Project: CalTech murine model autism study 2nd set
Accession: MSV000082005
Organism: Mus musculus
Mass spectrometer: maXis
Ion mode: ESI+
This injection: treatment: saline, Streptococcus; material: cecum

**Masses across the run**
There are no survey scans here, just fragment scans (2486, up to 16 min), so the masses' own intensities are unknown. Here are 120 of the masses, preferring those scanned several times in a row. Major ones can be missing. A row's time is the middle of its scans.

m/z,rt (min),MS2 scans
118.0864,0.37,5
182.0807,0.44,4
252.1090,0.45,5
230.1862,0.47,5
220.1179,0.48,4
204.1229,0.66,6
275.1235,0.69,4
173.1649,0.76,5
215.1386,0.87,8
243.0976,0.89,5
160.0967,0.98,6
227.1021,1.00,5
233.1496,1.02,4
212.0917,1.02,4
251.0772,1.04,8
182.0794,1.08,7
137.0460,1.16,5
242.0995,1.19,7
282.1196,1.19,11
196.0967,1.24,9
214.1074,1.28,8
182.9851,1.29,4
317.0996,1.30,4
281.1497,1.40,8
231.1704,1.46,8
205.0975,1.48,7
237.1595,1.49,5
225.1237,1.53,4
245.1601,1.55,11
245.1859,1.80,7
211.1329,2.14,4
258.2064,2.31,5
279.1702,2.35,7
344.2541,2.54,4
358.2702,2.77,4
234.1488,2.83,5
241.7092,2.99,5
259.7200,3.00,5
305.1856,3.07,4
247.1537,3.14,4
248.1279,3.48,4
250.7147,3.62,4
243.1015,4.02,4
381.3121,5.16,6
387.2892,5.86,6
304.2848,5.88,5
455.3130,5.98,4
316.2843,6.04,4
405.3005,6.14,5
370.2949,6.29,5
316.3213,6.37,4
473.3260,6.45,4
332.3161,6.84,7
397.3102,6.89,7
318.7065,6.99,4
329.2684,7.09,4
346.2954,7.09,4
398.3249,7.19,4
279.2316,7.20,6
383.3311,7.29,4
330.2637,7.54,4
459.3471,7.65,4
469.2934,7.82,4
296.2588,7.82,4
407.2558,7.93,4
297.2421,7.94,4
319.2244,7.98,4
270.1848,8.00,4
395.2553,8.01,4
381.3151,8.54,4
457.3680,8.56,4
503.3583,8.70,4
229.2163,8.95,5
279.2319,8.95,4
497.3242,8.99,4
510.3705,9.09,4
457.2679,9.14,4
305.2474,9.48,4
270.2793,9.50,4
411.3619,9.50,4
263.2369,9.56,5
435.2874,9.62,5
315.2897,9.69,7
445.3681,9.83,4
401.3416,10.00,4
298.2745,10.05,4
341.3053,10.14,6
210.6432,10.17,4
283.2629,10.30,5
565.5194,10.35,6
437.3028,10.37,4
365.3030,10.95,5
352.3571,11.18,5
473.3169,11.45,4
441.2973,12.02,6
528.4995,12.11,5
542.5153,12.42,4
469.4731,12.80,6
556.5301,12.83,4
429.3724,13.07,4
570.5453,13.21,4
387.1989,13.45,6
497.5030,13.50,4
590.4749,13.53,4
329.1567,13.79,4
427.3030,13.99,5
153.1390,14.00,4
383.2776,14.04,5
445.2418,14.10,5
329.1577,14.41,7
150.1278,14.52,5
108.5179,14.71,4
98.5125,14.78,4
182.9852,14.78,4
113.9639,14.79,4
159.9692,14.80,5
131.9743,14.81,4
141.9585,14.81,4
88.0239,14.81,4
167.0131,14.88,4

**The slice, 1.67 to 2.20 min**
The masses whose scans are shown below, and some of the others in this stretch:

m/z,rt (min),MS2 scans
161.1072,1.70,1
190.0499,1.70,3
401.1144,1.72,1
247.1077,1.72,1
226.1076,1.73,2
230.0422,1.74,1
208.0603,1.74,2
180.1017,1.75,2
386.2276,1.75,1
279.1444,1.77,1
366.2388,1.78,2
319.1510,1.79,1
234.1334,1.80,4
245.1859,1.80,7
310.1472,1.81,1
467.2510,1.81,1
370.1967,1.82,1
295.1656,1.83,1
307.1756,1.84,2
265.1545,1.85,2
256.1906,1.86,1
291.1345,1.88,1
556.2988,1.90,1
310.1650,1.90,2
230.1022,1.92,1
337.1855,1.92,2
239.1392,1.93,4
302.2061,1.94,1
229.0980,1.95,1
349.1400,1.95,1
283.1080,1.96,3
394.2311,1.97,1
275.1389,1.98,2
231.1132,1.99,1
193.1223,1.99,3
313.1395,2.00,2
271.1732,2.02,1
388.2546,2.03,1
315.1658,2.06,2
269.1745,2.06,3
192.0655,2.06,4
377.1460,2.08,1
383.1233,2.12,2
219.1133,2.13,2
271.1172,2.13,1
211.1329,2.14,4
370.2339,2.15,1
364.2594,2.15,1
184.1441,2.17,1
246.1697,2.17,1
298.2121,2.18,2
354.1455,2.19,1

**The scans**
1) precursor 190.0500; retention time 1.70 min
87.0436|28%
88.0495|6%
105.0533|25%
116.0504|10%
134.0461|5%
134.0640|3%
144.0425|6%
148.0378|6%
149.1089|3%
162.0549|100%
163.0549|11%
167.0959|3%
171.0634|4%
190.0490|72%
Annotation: C10H8NO3+; most likely C10H7NO3 as [M+H]+. No structure assigned.
Structure candidates for C10H7NO3 [M+H]+, most likely first:
- 8-hydroxy-2-quinolinecarboxylic acid, O=C(O)c1ccc2cccc(O)c2n1 (6%)
- Kynurenic acid, O=C(O)c1cc(=O)c2ccccc2[nH]1 (4%)
- not listed (90%)
Annotated peaks:
- 190.0490 C10H8NO3+ (precursor)
- 162.0549 C9H8NO2+ (loss of CO)
- 116.0504 C8H6N+ (loss of C2H2O3)

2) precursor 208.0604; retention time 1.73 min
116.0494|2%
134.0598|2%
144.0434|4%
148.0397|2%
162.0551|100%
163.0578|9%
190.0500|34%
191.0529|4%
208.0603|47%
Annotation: Ion formula C10H10NO4+; adduct and structure open.
Annotated peaks:
- 208.0603 C10H10NO4+ (precursor)
- 190.0500 C10H8NO3+ (loss of H2O)
- 162.0551 C9H8NO2+ (loss of CH2O2)
- 144.0434 C9H6NO+ (loss of CH2O2 + H2O)

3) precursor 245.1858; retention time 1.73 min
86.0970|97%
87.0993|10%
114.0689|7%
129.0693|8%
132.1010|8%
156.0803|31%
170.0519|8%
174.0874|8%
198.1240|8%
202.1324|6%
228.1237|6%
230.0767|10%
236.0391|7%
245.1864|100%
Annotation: C12H25N2O3+; most likely C12H24N2O3 as [M+H]+. No structure assigned. Class: Carboxylic acids and derivatives.
Structure candidates for C12H24N2O3 [M+H]+, most likely first:
- Leucylleucine, CC(C)CC(N)C(=O)NC(CC(C)C)C(=O)O (11%)
- H-Leu-Ile-OH, CCC(C)C(NC(=O)C(N)CC(C)C)C(=O)O (5%)
- not listed (84%)
Annotated peaks:
- 245.1864 C12H25N2O3+ (precursor)
- 132.1010 C6H14NO2+
- 129.0693 C10H9+
- 86.0970 C5H12N+

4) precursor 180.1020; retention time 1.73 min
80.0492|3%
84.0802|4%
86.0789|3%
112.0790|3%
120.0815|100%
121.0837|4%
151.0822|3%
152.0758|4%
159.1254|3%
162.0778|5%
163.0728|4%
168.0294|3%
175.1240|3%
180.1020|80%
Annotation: C10H14NO2+; most likely C10H13NO2 as [M+H]+. No structure assigned.
Structure candidates for C10H13NO2 [M+H]+, most likely first:
- Methyl l-phenylalaninate, COC(=O)C(N)Cc1ccccc1 (10%)
- not listed (90%)
Annotated peaks:
- 180.1020 C10H14NO2+ (precursor)
- 120.0815 C8H10N+ (loss of C2H4O2)
- 84.0802 C5H10N+ (loss of C5H4O2)

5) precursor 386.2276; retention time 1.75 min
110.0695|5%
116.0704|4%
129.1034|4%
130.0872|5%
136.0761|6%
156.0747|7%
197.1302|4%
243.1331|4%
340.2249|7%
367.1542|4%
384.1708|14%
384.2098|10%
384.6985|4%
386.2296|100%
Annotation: Fragments with one fitting formula: 130.0872 C6H12NO2+, 129.1034 C6H13N2O+, 116.0704 C5H10NO2+.

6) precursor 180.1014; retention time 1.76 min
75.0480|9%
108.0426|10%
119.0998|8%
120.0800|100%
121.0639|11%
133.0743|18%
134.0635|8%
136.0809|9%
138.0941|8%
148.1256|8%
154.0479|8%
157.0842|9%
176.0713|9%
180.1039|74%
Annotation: Neutral losses: C2H4O2 to 120.0800.

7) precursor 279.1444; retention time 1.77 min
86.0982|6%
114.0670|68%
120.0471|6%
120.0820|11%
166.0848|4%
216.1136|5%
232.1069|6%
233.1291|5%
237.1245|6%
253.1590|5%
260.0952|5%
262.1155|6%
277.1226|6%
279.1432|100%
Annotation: Candidate ion formulas, none certain: C13H19N4O3+, score 0.68. The first would be C13H18N4O3 as [M+H]+. Assuming C13H19N4O3+: fragment formulas: 237.1245 C12H17N2O3+, 232.1069 C12H14N3O2+, 216.1136 C12H14N3O+, 120.0820 C8H10N+, 114.0670 C4H8N3O+.

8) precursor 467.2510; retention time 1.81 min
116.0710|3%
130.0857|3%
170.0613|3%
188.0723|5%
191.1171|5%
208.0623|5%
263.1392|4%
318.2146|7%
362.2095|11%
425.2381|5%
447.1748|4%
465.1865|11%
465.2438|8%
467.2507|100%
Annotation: Neutral losses: C2H2O to 425.2381. Fragments with one fitting formula: 116.0710 C5H10NO2+.

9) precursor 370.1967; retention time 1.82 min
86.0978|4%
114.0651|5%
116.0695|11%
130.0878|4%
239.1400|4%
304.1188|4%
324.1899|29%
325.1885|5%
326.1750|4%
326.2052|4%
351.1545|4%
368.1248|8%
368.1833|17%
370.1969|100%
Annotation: Neutral losses: CO2 to 326.2052, CH2O2 to 324.1899. Fragments with one fitting formula: 114.0651 C4H8N3O+, 86.0978 C5H12N+.

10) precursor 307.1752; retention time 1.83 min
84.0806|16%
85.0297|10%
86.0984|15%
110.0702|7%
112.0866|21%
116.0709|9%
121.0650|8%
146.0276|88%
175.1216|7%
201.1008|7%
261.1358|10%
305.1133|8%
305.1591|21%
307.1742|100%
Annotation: Fragments with one fitting formula: 116.0709 C5H10NO2+, 85.0297 C4H5O2+, 84.0806 C5H10N+. Commonly read as 84.0806 (lysine or pipecolate immonium), though other structures fit.

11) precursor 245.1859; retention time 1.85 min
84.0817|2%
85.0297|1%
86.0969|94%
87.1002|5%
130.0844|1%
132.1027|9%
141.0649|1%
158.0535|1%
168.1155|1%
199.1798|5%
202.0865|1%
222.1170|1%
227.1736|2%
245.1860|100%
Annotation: C12H24N2O3, seen as [M+H]+. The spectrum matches Leucylleucine, CC(C)CC(N)C(O)=NC(CC(C)C)C(=O)O (MSI level 2). Ambiguous: H-Leu-Ile-OH (CCC(C)C(NC(=O)C(N)CC(C)C)C(=O)O) fits too.
Annotated peaks:
- 245.1860 C12H25N2O3+ (precursor)
- 199.1798 C11H23N2O+ (loss of CH2O2)
- 132.1027 C6H14NO2+
- 86.0969 C5H12N+

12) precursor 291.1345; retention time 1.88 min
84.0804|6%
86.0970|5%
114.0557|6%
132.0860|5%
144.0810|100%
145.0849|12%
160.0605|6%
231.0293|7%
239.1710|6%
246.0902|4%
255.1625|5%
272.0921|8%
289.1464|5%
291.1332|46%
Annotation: C15H19N2O4+; most likely C15H18N2O4 as [M+H]+. No structure assigned.
Annotated peaks:
- 291.1332 C15H19N2O4+ (precursor)
- 160.0605 C6H10NO4+
- 144.0810 C10H10N+
- 114.0557 C5H8NO2+
- 86.0970 C5H12N+
- 84.0804 C5H10N+

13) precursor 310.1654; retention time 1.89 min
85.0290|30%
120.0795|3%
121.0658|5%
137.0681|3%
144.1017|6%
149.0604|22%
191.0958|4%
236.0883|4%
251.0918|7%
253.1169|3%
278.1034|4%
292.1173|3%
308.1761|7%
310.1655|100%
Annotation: Ion formula C16H24NO5+; adduct and structure open.
Annotated peaks:
- 310.1655 C16H24NO5+ (precursor)
- 251.0918 C13H15O5+ (loss of C3H9N)
- 191.0958 C11H13NO2+•
- 149.0604 C9H9O2+
- 144.1017 C7H14NO2+
- 121.0658 C8H9O+
- 85.0290 C4H5O2+

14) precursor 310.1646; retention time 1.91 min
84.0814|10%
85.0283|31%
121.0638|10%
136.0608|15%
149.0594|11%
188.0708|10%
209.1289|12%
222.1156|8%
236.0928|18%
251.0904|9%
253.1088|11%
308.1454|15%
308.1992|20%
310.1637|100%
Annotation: Ion formula C16H24NO5+; adduct and structure open. A better scan would help confirm this.

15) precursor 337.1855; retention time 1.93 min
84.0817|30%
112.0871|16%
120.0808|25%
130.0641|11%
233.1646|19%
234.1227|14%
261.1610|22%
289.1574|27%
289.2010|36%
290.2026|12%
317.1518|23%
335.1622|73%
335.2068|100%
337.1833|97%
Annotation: Fragments with one fitting formula: 120.0808 C8H10N+, 84.0817 C5H10N+. Commonly read as 120.0808 (phenylalanine immonium), 84.0817 (lysine or pipecolate immonium), though other structures fit.

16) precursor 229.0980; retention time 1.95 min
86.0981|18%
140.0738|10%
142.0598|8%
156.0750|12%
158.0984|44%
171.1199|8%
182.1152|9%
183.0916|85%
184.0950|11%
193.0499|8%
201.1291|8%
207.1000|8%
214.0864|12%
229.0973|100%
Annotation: C13H13N2O2+; most likely C13H12N2O2 as [M+H]+. No structure assigned.

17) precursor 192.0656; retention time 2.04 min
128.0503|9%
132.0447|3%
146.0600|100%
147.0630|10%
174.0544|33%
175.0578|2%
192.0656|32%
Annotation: Tentatively (2-oxo-2,3-dihydro-1H-indol-3-yl)acetic acid, O=C(O)CC1C(O)=Nc2ccccc21 (C10H9NO3, [M+H]+). Class: Indoles and derivatives.
Structure candidates for C10H9NO3 [M+H]+, most likely first:
- (2-oxo-2,3-dihydro-1H-indol-3-yl)acetic acid, O=C(O)CC1C(O)=Nc2ccccc21 (54%)
- 4-hydroxy-1,2-dihydroquinoline-2-carboxylic acid, O=C(O)C1C=C(O)c2ccccc2N1 (3%)
- not listed (43%)
Annotated peaks:
- 192.0656 C10H10NO3+ (precursor)
- 174.0544 C10H8NO2+ (loss of H2O)
- 146.0600 C9H8NO+ (loss of CH2O2)
- 128.0503 C9H6N+ (loss of CH2O2 + H2O)

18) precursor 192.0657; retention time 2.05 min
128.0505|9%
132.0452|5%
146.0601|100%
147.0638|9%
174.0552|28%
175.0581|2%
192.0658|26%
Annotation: Ion formula C10H10NO3+; adduct and structure open. Class: Indoles and derivatives.
Annotated peaks:
- 192.0658 C10H10NO3+ (precursor)
- 174.0552 C10H8NO2+ (loss of H2O)
- 146.0601 C9H8NO+ (loss of CH2O2)
- 132.0452 C8H6NO+ (loss of C2H4O2)
- 128.0505 C9H6N+ (loss of CH2O2 + H2O)

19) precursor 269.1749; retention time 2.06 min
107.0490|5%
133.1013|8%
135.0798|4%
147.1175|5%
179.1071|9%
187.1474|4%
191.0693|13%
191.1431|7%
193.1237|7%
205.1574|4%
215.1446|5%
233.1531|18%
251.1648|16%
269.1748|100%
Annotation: C15H25O4+; most likely C15H24O4 as [M+H]+. No structure assigned.
Structure candidates for C15H24O4 [M+H]+, most likely first:
- Deoxydihydro-artemisinin, CC1CCC2C(C)C(O)OC3OC4(C)CCC1C32O4 (10%)
- CC1CCC2C(C)COC3OC4(C)CCC1C32OO4 (3%)
- not listed (87%)
Annotated peaks:
- 269.1748 C15H25O4+ (precursor)
- 251.1648 C15H23O3+ (loss of H2O)
- 233.1531 C15H21O2+ (loss of 2 H2O)
- 215.1446 C15H19O+ (loss of 3 H2O)
- 205.1574 C14H21O+ (loss of CH2O2 + H2O)
- 193.1237 C12H17O2+ (loss of C3H8O2)
- 191.1431 C13H19O+ (loss of C2H6O3)
- 187.1474 C14H19+
- 179.1071 C11H15O2+ (loss of C4H10O2)
- 147.1175 C11H15+
- 135.0798 C9H11O+
- 133.1013 C10H13+
- 107.0490 C7H7O+

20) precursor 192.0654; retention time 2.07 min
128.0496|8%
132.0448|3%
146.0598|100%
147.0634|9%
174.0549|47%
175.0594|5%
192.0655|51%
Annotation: Ion formula C10H10NO3+; adduct and structure open. Class: Indoles and derivatives.
Annotated peaks:
- 192.0655 C10H10NO3+ (precursor)
- 174.0549 C10H8NO2+ (loss of H2O)
- 146.0598 C9H8NO+ (loss of CH2O2)
- 128.0496 C9H6N+ (loss of CH2O2 + H2O)

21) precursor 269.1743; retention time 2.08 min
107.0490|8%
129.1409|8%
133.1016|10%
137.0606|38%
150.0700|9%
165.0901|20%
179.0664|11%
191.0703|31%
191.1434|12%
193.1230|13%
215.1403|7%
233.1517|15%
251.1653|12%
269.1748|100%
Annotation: Neutral losses: H2O to 251.1653. Fragments with one fitting formula: 133.1016 C10H13+.

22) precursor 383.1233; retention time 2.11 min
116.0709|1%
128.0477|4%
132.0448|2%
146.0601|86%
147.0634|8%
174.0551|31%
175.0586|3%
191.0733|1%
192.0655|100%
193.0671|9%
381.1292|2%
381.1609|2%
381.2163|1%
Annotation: Comes out with scan 17, and the two masses fit one molecule, C10H9NO3, as [M+H]+ there and [2M+H]+ here. That would make the ion C20H19N2O6+.
Annotated peaks:
- 192.0655 C10H10NO3+
- 174.0551 C10H8NO2+
- 146.0601 C9H8NO+

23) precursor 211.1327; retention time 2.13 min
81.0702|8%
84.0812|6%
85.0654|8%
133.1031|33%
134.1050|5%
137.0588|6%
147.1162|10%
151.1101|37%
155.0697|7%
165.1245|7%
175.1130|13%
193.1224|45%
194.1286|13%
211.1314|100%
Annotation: Neutral losses: H2O to 193.1224, C4H8 to 155.0697, CH2O2 + H2O to 147.1162. Fragments with one fitting formula: 81.0702 C6H9+.

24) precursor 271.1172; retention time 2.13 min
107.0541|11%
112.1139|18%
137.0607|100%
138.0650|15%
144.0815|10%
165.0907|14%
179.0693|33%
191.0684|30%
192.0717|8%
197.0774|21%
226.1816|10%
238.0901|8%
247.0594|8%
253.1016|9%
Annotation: Best ion formula, uncertain: C13H19O6+.
Annotated peaks:
- 179.0693 C10H11O3+ (loss of C3H8O3)
- 165.0907 C10H13O2+
- 137.0607 C8H9O2+

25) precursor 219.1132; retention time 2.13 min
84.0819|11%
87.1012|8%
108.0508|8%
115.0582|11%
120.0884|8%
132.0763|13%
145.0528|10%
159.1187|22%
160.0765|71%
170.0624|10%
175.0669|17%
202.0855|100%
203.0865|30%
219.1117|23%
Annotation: C12H15N2O2+; most likely C12H14N2O2 as [M+H]+. No structure assigned.
Annotated peaks:
- 219.1117 C12H15N2O2+ (precursor)
- 202.0855 C12H12NO2+ (loss of NH3)
- 160.0765 C10H10NO+ (loss of C2H5NO)
- 84.0819 C5H10N+

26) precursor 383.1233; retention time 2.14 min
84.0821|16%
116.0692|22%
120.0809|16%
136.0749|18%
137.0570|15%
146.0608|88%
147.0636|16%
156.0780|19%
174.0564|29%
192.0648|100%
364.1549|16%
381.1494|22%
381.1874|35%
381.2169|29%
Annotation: Elutes with scan 17, and the two masses fit one molecule, C10H9NO3, as [M+H]+ there and [2M+H]+ here. Tentatively (2-oxo-2,3-dihydro-1H-indol-3-yl)acetic acid, O=C(O)CC1C(O)=Nc2ccccc21 (C10H9NO3, [2M+H]+). Another ion of the same compound would help confirm this.
Annotated peaks:
- 192.0648 C10H10NO3+
- 174.0564 C10H8NO2+
- 146.0608 C9H8NO+
- 137.0570 C3H9N2O4+
- 136.0749 C8H10NO+
- 120.0809 C8H10N+
- 84.0821 C5H10N+

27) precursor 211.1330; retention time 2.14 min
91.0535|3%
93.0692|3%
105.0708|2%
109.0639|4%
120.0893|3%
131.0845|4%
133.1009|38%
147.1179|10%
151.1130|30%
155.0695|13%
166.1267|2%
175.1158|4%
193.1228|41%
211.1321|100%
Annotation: Putatively Jasmonic acid (C12H18O3, [M+H]+): CCC=CCC1C(=O)CCC1CC(=O)O Stereochemistry is not determined.
Annotated peaks:
- 211.1321 C12H19O3+ (precursor)
- 193.1228 C12H17O2+ (loss of H2O)
- 155.0695 C8H11O3+ (loss of C4H8)
- 151.1130 C10H15O+ (loss of C2H4O2)
- 147.1179 C11H15+ (loss of CH2O2 + H2O)
- 133.1009 C10H13+ (loss of C2H6O3)
- 131.0845 C10H11+
- 109.0639 C7H9O+
- 105.0708 C8H9+
- 93.0692 C7H9+
- 91.0535 C7H7+

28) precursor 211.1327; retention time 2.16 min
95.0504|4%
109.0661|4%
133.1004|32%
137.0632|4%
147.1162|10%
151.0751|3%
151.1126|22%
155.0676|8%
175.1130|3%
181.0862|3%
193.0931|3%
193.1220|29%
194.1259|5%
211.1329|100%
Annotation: Tentative: Jasmonic acid (C12H18O3, [M+H]+), CCC=CCC1C(=O)CCC1CC(=O)O, or a close isomer. Belongs to Fatty Acyls.
Annotated peaks:
- 211.1329 C12H19O3+ (precursor)
- 193.1220 C12H17O2+ (loss of H2O)
- 175.1130 C12H15O+ (loss of 2 H2O)
- 151.1126 C10H15O+ (loss of C2H4O2)
- 151.0751 C9H11O2+ (loss of C3H8O)
- 147.1162 C11H15+ (loss of CH2O2 + H2O)
- 133.1004 C10H13+ (loss of C2H6O3)
- 109.0661 C7H9O+
- 95.0504 C6H7O+

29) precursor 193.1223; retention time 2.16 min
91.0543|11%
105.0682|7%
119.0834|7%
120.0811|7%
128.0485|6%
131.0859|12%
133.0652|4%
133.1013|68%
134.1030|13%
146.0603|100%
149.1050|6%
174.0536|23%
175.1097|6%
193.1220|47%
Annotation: Ion formula C12H17O2+; adduct and structure open. A better scan would help confirm this.

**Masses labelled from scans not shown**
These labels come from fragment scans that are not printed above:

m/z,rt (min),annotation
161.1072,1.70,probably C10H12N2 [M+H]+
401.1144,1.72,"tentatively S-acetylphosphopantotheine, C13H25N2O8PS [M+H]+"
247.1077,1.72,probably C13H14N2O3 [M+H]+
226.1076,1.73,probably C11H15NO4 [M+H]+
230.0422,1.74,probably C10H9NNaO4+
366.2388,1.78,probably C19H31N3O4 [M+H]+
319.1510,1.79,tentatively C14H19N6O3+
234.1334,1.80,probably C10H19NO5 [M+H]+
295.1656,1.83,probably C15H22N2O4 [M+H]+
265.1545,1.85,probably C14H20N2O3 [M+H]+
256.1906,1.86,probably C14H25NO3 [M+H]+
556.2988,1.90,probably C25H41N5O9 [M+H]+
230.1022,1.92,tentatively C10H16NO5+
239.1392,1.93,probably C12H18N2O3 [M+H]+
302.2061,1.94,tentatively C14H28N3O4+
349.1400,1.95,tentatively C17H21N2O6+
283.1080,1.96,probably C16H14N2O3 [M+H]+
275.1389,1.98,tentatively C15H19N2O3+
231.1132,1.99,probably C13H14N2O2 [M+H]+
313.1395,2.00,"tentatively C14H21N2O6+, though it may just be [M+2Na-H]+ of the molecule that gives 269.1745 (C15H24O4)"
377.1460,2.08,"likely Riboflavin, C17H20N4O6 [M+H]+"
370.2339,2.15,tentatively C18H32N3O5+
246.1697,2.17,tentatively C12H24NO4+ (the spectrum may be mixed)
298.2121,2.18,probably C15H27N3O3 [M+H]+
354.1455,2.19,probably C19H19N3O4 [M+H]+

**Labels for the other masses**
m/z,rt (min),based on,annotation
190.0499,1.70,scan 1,probably C10H7NO3 [M+H]+
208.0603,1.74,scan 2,C10H10NO4+
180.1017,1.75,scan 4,probably C10H13NO2 [M+H]+
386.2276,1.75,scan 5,not assigned
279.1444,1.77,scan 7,not assigned
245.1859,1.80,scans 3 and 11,"putatively Leucylleucine or an isomer, C12H24N2O3 [M+H]+"
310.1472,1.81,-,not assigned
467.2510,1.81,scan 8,not assigned
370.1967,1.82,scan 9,not assigned
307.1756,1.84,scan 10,not assigned
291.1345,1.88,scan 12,probably C15H18N2O4 [M+H]+
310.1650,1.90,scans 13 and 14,C16H24NO5+
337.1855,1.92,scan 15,not assigned
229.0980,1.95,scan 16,probably C13H12N2O2 [M+H]+
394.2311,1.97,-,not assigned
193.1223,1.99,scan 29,probably C12H17O2+
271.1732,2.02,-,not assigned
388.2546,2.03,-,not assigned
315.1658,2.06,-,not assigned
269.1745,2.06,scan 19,probably C15H24O4 [M+H]+
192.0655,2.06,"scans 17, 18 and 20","tentatively (2-oxo-2,3-dihydro-1H-indol-3-yl)acetic acid, C10H9NO3 [M+H]+"
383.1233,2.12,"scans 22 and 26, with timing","probably [2M+H]+ of the molecule that gives 192.0655 (tentatively (2-oxo-2,3-dihydro-1H-indol-3-yl)acetic acid)"
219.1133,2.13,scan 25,probably C12H14N2O2 [M+H]+
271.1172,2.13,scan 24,tentatively C13H19O6+
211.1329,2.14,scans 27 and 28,"putatively Jasmonic acid, C12H18O3 [M+H]+"
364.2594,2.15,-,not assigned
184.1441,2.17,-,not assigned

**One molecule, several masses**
- At 2.06 min, 2 masses probably come from one molecule, tentatively (2-oxo-2,3-dihydro-1H-indol-3-yl)acetic acid (C10H9NO3): 192.0655 [M+H]+ and 383.1233 [2M+H]+.